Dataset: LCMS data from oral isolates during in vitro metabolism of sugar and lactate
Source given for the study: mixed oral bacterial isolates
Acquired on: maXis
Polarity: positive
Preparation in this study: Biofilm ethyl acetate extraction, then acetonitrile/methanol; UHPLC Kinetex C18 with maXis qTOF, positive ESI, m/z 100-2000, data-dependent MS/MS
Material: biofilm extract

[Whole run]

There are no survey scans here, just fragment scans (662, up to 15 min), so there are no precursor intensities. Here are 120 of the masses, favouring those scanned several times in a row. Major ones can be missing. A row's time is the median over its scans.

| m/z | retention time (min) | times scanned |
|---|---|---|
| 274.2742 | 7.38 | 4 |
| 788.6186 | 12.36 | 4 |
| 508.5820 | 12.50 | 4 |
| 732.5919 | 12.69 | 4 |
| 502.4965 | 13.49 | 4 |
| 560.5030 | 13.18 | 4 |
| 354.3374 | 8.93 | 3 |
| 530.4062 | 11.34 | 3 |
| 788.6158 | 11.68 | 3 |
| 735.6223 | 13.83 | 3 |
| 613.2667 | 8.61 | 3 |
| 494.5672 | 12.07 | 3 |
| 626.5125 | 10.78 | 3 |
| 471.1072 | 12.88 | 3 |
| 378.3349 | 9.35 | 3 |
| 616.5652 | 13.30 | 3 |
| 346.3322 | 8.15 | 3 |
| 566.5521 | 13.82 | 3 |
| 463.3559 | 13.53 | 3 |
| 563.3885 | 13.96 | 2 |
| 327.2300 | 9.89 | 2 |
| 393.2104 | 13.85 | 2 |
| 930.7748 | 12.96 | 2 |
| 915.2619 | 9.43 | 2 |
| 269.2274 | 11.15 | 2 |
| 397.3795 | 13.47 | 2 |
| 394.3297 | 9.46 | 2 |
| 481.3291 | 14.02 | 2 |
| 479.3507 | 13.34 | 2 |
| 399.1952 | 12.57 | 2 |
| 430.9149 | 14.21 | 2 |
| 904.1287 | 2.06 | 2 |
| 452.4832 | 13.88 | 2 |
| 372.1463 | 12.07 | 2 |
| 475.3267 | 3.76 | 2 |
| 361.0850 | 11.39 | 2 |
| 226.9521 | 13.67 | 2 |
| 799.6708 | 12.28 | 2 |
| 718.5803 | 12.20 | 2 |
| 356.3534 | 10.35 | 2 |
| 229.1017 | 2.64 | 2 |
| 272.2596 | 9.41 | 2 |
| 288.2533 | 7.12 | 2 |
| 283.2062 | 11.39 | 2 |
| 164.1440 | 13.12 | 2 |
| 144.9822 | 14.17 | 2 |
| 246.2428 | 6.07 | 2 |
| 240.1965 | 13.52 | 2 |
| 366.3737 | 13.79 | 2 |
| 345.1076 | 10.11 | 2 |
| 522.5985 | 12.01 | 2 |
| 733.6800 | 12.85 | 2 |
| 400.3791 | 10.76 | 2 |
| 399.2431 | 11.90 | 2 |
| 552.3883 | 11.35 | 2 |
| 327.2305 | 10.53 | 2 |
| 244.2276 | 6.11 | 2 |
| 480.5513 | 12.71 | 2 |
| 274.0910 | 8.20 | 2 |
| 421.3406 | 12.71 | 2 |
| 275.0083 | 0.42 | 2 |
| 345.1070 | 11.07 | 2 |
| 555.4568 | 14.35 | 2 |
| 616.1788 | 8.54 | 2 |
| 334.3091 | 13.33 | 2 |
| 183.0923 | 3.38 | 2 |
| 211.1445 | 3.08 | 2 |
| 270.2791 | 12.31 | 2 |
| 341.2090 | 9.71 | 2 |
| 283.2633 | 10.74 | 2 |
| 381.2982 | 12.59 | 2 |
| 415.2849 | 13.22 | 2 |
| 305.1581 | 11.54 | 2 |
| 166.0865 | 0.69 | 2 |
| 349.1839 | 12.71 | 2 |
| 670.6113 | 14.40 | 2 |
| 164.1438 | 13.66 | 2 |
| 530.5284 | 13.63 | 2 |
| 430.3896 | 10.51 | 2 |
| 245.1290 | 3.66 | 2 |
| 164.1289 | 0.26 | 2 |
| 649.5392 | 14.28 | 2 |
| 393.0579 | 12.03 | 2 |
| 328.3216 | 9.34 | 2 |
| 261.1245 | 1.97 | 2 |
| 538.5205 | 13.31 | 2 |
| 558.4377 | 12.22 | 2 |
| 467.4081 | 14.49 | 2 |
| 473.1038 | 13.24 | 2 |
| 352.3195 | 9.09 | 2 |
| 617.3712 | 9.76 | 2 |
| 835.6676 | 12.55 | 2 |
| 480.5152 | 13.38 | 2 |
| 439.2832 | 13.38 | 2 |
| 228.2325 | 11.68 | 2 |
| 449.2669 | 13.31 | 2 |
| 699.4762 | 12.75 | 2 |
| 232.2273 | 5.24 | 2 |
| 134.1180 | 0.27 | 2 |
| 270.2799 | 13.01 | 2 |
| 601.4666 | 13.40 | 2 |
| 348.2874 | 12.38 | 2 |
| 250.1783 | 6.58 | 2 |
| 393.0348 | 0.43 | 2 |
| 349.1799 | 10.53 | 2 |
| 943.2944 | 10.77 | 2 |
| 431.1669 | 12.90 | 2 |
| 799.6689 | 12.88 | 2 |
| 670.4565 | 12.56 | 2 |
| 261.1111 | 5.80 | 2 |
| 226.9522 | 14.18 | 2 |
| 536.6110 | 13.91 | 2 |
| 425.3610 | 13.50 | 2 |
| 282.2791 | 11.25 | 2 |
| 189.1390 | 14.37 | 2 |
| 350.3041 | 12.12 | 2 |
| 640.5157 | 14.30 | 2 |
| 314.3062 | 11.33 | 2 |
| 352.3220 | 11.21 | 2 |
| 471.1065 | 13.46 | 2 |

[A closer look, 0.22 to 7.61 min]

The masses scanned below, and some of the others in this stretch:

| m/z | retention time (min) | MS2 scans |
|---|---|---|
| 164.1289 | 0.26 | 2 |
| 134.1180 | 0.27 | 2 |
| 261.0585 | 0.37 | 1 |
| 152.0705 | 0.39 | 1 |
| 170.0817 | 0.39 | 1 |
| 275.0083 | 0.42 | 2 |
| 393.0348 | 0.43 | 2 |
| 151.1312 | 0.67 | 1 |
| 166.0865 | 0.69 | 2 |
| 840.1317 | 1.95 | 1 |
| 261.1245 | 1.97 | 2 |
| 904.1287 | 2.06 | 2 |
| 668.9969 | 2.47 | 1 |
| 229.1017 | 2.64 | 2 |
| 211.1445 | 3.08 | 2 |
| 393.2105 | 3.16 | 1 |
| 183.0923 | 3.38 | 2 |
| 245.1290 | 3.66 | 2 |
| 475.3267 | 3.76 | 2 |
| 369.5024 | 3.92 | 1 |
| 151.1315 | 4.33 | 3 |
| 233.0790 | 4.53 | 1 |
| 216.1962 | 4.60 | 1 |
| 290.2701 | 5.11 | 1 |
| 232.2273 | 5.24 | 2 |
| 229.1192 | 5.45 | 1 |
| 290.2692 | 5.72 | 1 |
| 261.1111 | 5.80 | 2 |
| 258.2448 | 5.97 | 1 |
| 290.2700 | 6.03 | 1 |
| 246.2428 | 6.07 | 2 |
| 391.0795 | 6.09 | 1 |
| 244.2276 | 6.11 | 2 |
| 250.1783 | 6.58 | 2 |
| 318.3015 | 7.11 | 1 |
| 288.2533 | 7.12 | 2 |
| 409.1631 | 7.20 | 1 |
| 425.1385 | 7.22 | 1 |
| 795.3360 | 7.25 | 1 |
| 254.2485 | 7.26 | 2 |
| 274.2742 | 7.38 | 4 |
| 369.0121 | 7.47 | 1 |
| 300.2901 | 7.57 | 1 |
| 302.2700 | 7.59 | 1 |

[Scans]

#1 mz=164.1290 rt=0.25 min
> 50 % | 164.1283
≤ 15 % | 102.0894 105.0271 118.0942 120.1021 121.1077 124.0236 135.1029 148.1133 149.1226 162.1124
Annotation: Best ion formula, uncertain: C7H18NO3+.

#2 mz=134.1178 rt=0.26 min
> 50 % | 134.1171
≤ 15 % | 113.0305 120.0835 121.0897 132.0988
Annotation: Best ion formula, uncertain: C6H16NO2+.

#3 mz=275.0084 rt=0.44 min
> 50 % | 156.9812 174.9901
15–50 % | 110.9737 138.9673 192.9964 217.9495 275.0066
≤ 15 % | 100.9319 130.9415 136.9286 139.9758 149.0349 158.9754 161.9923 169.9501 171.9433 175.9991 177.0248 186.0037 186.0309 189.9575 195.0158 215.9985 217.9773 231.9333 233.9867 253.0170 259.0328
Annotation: Reads as metal adduct ion. A better scan would help confirm this. Estimated probability 0.83.

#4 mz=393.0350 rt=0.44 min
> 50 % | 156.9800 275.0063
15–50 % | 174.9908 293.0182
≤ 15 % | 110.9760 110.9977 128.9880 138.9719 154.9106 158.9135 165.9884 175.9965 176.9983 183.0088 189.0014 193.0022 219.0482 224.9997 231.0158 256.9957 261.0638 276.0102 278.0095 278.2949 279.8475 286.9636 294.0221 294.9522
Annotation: Candidate ion formulas, none certain: C10H19O12P2+ 0.35; C11H13N4O10S+ 0.10. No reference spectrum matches.

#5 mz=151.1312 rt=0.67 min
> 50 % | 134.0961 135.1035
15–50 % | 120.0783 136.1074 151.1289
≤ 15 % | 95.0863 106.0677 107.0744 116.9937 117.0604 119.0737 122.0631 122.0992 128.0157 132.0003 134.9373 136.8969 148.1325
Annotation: Formula: undetermined. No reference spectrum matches.

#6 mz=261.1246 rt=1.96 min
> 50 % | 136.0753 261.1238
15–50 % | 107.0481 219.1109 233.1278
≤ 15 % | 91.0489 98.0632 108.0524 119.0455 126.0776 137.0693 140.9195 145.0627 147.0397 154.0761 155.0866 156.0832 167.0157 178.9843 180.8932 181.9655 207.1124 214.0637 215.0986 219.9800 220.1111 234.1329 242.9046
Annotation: Tentatively cyclo(tyrosyl-prolyl), O=C1NC(Cc2ccc(O)cc2)C(=O)N2CCCC12 or a related isomer (C14H16N2O3, [M+H]+). Estimated probability 0.56.
Peak formulas, by exact mass:
  m/z 91.0489 C2H7N2O2+
  m/z 107.0481 C7H7O+
  m/z 119.0455 C3H7N2O3+
  m/z 136.0753 C8H10NO+
  m/z 137.0693 C7H9N2O+
  m/z 145.0627 C10H9O+
  m/z 155.0866 C12H11+
  m/z 207.1124 C11H15N2O2+
  m/z 219.1109 C12H15N2O2+
  m/z 233.1278 C13H17N2O2+
  m/z 261.1238 C14H17N2O3+ (precursor)

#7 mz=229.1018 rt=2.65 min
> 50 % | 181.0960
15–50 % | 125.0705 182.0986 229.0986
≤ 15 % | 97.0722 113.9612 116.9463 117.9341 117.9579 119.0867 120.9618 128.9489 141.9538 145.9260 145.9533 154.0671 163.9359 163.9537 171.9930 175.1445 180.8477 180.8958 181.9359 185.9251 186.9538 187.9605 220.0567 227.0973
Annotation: Tentatively cyclo(methionylpropyl), CSCCC1NC(=O)C2CCCN2C1=O or a related isomer (C10H16N2O2S, [M+H]+). A better scan would help confirm this. Estimated probability 0.55.
Peak formulas, by exact mass:
  m/z 125.0705 C6H9N2O+
  m/z 154.0671 C8H12NS+
  m/z 181.0960 C9H13N2O2+
  m/z 229.0986 C10H17N2O2S+ (precursor)

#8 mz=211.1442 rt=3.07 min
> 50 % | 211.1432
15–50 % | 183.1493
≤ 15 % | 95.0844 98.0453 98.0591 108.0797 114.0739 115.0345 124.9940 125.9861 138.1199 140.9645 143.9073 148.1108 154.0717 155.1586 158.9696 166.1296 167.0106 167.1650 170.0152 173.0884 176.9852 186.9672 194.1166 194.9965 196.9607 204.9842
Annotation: Best ion formula, uncertain: C11H19N2O2+.

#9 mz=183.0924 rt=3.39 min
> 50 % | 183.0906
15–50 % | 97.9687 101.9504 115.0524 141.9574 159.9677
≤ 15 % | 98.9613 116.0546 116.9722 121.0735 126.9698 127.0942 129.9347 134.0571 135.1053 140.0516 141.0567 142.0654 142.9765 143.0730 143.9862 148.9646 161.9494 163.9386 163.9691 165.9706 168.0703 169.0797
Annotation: Best ion formula, uncertain: C12H11N2+.

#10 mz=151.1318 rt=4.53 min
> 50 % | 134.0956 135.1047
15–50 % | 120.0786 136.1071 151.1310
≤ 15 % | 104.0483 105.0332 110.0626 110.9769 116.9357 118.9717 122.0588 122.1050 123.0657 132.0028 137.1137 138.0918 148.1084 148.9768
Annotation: Best ion formula, uncertain: C10H16N+. The selected precursor is its M+1 isotope peak. Estimated probability 0.65.

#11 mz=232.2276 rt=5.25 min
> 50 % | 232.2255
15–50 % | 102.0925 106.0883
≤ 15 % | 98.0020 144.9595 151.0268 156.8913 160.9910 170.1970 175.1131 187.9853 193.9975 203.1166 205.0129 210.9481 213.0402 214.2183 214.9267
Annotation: Best ion formula, uncertain: C13H30NO2+.

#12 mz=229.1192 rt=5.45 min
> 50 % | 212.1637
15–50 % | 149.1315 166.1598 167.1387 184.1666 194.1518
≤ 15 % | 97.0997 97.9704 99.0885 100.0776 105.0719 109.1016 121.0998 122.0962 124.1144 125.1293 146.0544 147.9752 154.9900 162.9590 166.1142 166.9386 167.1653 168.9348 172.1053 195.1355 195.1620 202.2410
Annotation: Fragments with one fitting formula: 109.1016 C8H13+, 97.0997 C7H13+. Formula: undetermined. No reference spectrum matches.

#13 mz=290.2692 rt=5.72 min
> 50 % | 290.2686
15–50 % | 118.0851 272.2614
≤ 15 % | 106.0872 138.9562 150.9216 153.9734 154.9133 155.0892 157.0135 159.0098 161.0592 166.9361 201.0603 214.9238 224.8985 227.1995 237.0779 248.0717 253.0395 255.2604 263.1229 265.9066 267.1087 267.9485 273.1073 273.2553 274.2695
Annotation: Fragments with one fitting formula: 118.0851 C5H12NO2+, 106.0872 C4H12NO2+. Formula: undetermined. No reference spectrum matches.

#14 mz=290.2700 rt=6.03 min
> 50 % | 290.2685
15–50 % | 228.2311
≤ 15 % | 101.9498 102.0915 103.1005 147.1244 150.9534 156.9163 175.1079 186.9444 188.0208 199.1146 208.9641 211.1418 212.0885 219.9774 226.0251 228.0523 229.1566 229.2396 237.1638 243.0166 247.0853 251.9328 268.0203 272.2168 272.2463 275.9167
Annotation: Fragments with one fitting formula: 147.1244 C5H15N4O+. Candidate ion formulas, none certain: C16H36NO3+ 0.08. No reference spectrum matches.

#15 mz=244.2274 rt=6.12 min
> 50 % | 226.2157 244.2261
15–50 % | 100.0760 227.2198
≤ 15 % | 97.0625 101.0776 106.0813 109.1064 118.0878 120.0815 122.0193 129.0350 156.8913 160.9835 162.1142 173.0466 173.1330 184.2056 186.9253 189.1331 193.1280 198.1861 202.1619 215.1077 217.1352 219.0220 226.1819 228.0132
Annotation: Ion C14H30NO2+, likely [M+H]+ of C14H29NO2; structure open. Estimated probability 0.87.
Ranked candidates for C14H29NO2 [M+H]+:
  4-hydroxy-N-nonylpentanamide, CCCCCCCCCNC(=O)CCC(C)O: 0.06
  CCCCCCC(O)CCCN1CCOCC1 (in silico): 0.05
  not listed: 0.89
Peak formulas, by exact mass:
  m/z 100.0760 C5H10NO+
  m/z 118.0878 C5H12NO2+
  m/z 184.2056 C12H26N+
  m/z 198.1861 C12H24NO+
  m/z 226.2157 C14H28NO+
  m/z 244.2261 C14H30NO2+ (precursor)

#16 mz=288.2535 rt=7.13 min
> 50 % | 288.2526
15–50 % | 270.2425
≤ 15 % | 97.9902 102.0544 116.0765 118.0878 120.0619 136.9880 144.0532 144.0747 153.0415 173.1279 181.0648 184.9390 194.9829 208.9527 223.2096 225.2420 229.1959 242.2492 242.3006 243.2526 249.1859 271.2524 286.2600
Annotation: Best ion formula, uncertain: C16H34NO3+.

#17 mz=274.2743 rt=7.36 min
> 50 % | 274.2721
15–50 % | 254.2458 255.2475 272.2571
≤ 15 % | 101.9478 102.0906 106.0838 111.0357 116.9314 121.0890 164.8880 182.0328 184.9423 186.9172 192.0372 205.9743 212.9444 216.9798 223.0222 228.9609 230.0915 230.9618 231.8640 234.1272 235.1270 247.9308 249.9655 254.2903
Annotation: Best ion formula, uncertain: C16H36NO2+.

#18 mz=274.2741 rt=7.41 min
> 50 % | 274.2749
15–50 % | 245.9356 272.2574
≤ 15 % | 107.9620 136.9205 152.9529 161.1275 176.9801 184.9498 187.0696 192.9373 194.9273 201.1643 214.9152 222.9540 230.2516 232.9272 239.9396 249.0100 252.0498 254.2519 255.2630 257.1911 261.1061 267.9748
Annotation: Best ion formula, uncertain: C16H36NO2+. A better scan would help confirm this.

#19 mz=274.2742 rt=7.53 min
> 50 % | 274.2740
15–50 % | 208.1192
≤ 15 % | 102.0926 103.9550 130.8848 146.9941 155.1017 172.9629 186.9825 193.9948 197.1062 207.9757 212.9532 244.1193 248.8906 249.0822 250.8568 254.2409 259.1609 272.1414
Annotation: Best ion formula, uncertain: C16H36NO2+. A better scan would help confirm this. Some main peaks are unassigned, so the spectrum may be mixed.

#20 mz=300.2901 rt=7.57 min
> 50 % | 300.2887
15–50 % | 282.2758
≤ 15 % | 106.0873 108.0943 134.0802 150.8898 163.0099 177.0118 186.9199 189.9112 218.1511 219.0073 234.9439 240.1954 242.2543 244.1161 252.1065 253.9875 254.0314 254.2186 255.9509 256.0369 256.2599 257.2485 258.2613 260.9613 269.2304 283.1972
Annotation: Best ion formula, uncertain: C18H38NO2+. Some main peaks are unassigned, so the spectrum may be mixed.

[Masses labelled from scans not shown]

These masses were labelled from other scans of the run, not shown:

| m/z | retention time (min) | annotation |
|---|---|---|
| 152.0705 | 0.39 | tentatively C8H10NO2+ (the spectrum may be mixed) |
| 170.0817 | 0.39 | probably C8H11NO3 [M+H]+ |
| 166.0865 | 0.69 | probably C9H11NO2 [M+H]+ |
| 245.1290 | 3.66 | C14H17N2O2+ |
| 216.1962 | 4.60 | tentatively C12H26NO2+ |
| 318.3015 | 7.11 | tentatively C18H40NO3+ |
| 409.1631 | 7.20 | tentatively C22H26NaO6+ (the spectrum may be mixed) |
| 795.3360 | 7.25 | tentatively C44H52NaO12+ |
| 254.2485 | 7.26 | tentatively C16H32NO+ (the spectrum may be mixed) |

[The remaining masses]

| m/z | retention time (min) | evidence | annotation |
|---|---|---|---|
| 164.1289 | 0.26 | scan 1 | tentatively C7H18NO3+ |
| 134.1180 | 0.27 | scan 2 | tentatively C6H16NO2+ |
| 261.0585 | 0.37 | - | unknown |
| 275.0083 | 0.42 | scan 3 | probably a metal adduct ion |
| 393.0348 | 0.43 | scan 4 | unknown |
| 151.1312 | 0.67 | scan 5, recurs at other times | unknown (perhaps background, or a peak's tail) |
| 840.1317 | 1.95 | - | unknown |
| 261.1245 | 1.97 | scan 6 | tentatively cyclo(tyrosyl-prolyl) or an isomer, C14H16N2O3 [M+H]+ |
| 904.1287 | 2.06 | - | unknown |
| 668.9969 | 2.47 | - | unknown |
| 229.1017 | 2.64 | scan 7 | tentatively cyclo(methionylpropyl) or an isomer, C10H16N2O2S [M+H]+ |
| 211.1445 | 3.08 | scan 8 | tentatively C11H19N2O2+ |
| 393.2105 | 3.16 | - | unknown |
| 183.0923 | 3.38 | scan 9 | tentatively C12H11N2+ |
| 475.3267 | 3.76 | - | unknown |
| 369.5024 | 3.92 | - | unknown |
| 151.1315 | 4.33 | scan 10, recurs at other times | perhaps an isotope peak of C10H16N+ (perhaps background, or a peak's tail) |
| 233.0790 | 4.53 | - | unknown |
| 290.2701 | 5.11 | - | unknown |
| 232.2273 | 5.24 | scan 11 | tentatively C13H30NO2+ |
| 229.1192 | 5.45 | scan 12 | unknown |
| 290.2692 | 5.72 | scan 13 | unknown |
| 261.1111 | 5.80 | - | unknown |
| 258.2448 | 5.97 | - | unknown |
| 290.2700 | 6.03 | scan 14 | unknown |
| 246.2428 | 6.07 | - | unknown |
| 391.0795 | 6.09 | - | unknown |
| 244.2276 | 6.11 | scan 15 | probably C14H29NO2 [M+H]+ |
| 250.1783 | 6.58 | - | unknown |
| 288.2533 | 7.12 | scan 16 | tentatively C16H34NO3+ |
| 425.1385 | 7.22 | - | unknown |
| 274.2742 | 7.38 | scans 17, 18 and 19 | tentatively C16H36NO2+ |
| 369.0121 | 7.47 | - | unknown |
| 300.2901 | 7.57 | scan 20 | tentatively C18H38NO2+ (the spectrum may be mixed) |
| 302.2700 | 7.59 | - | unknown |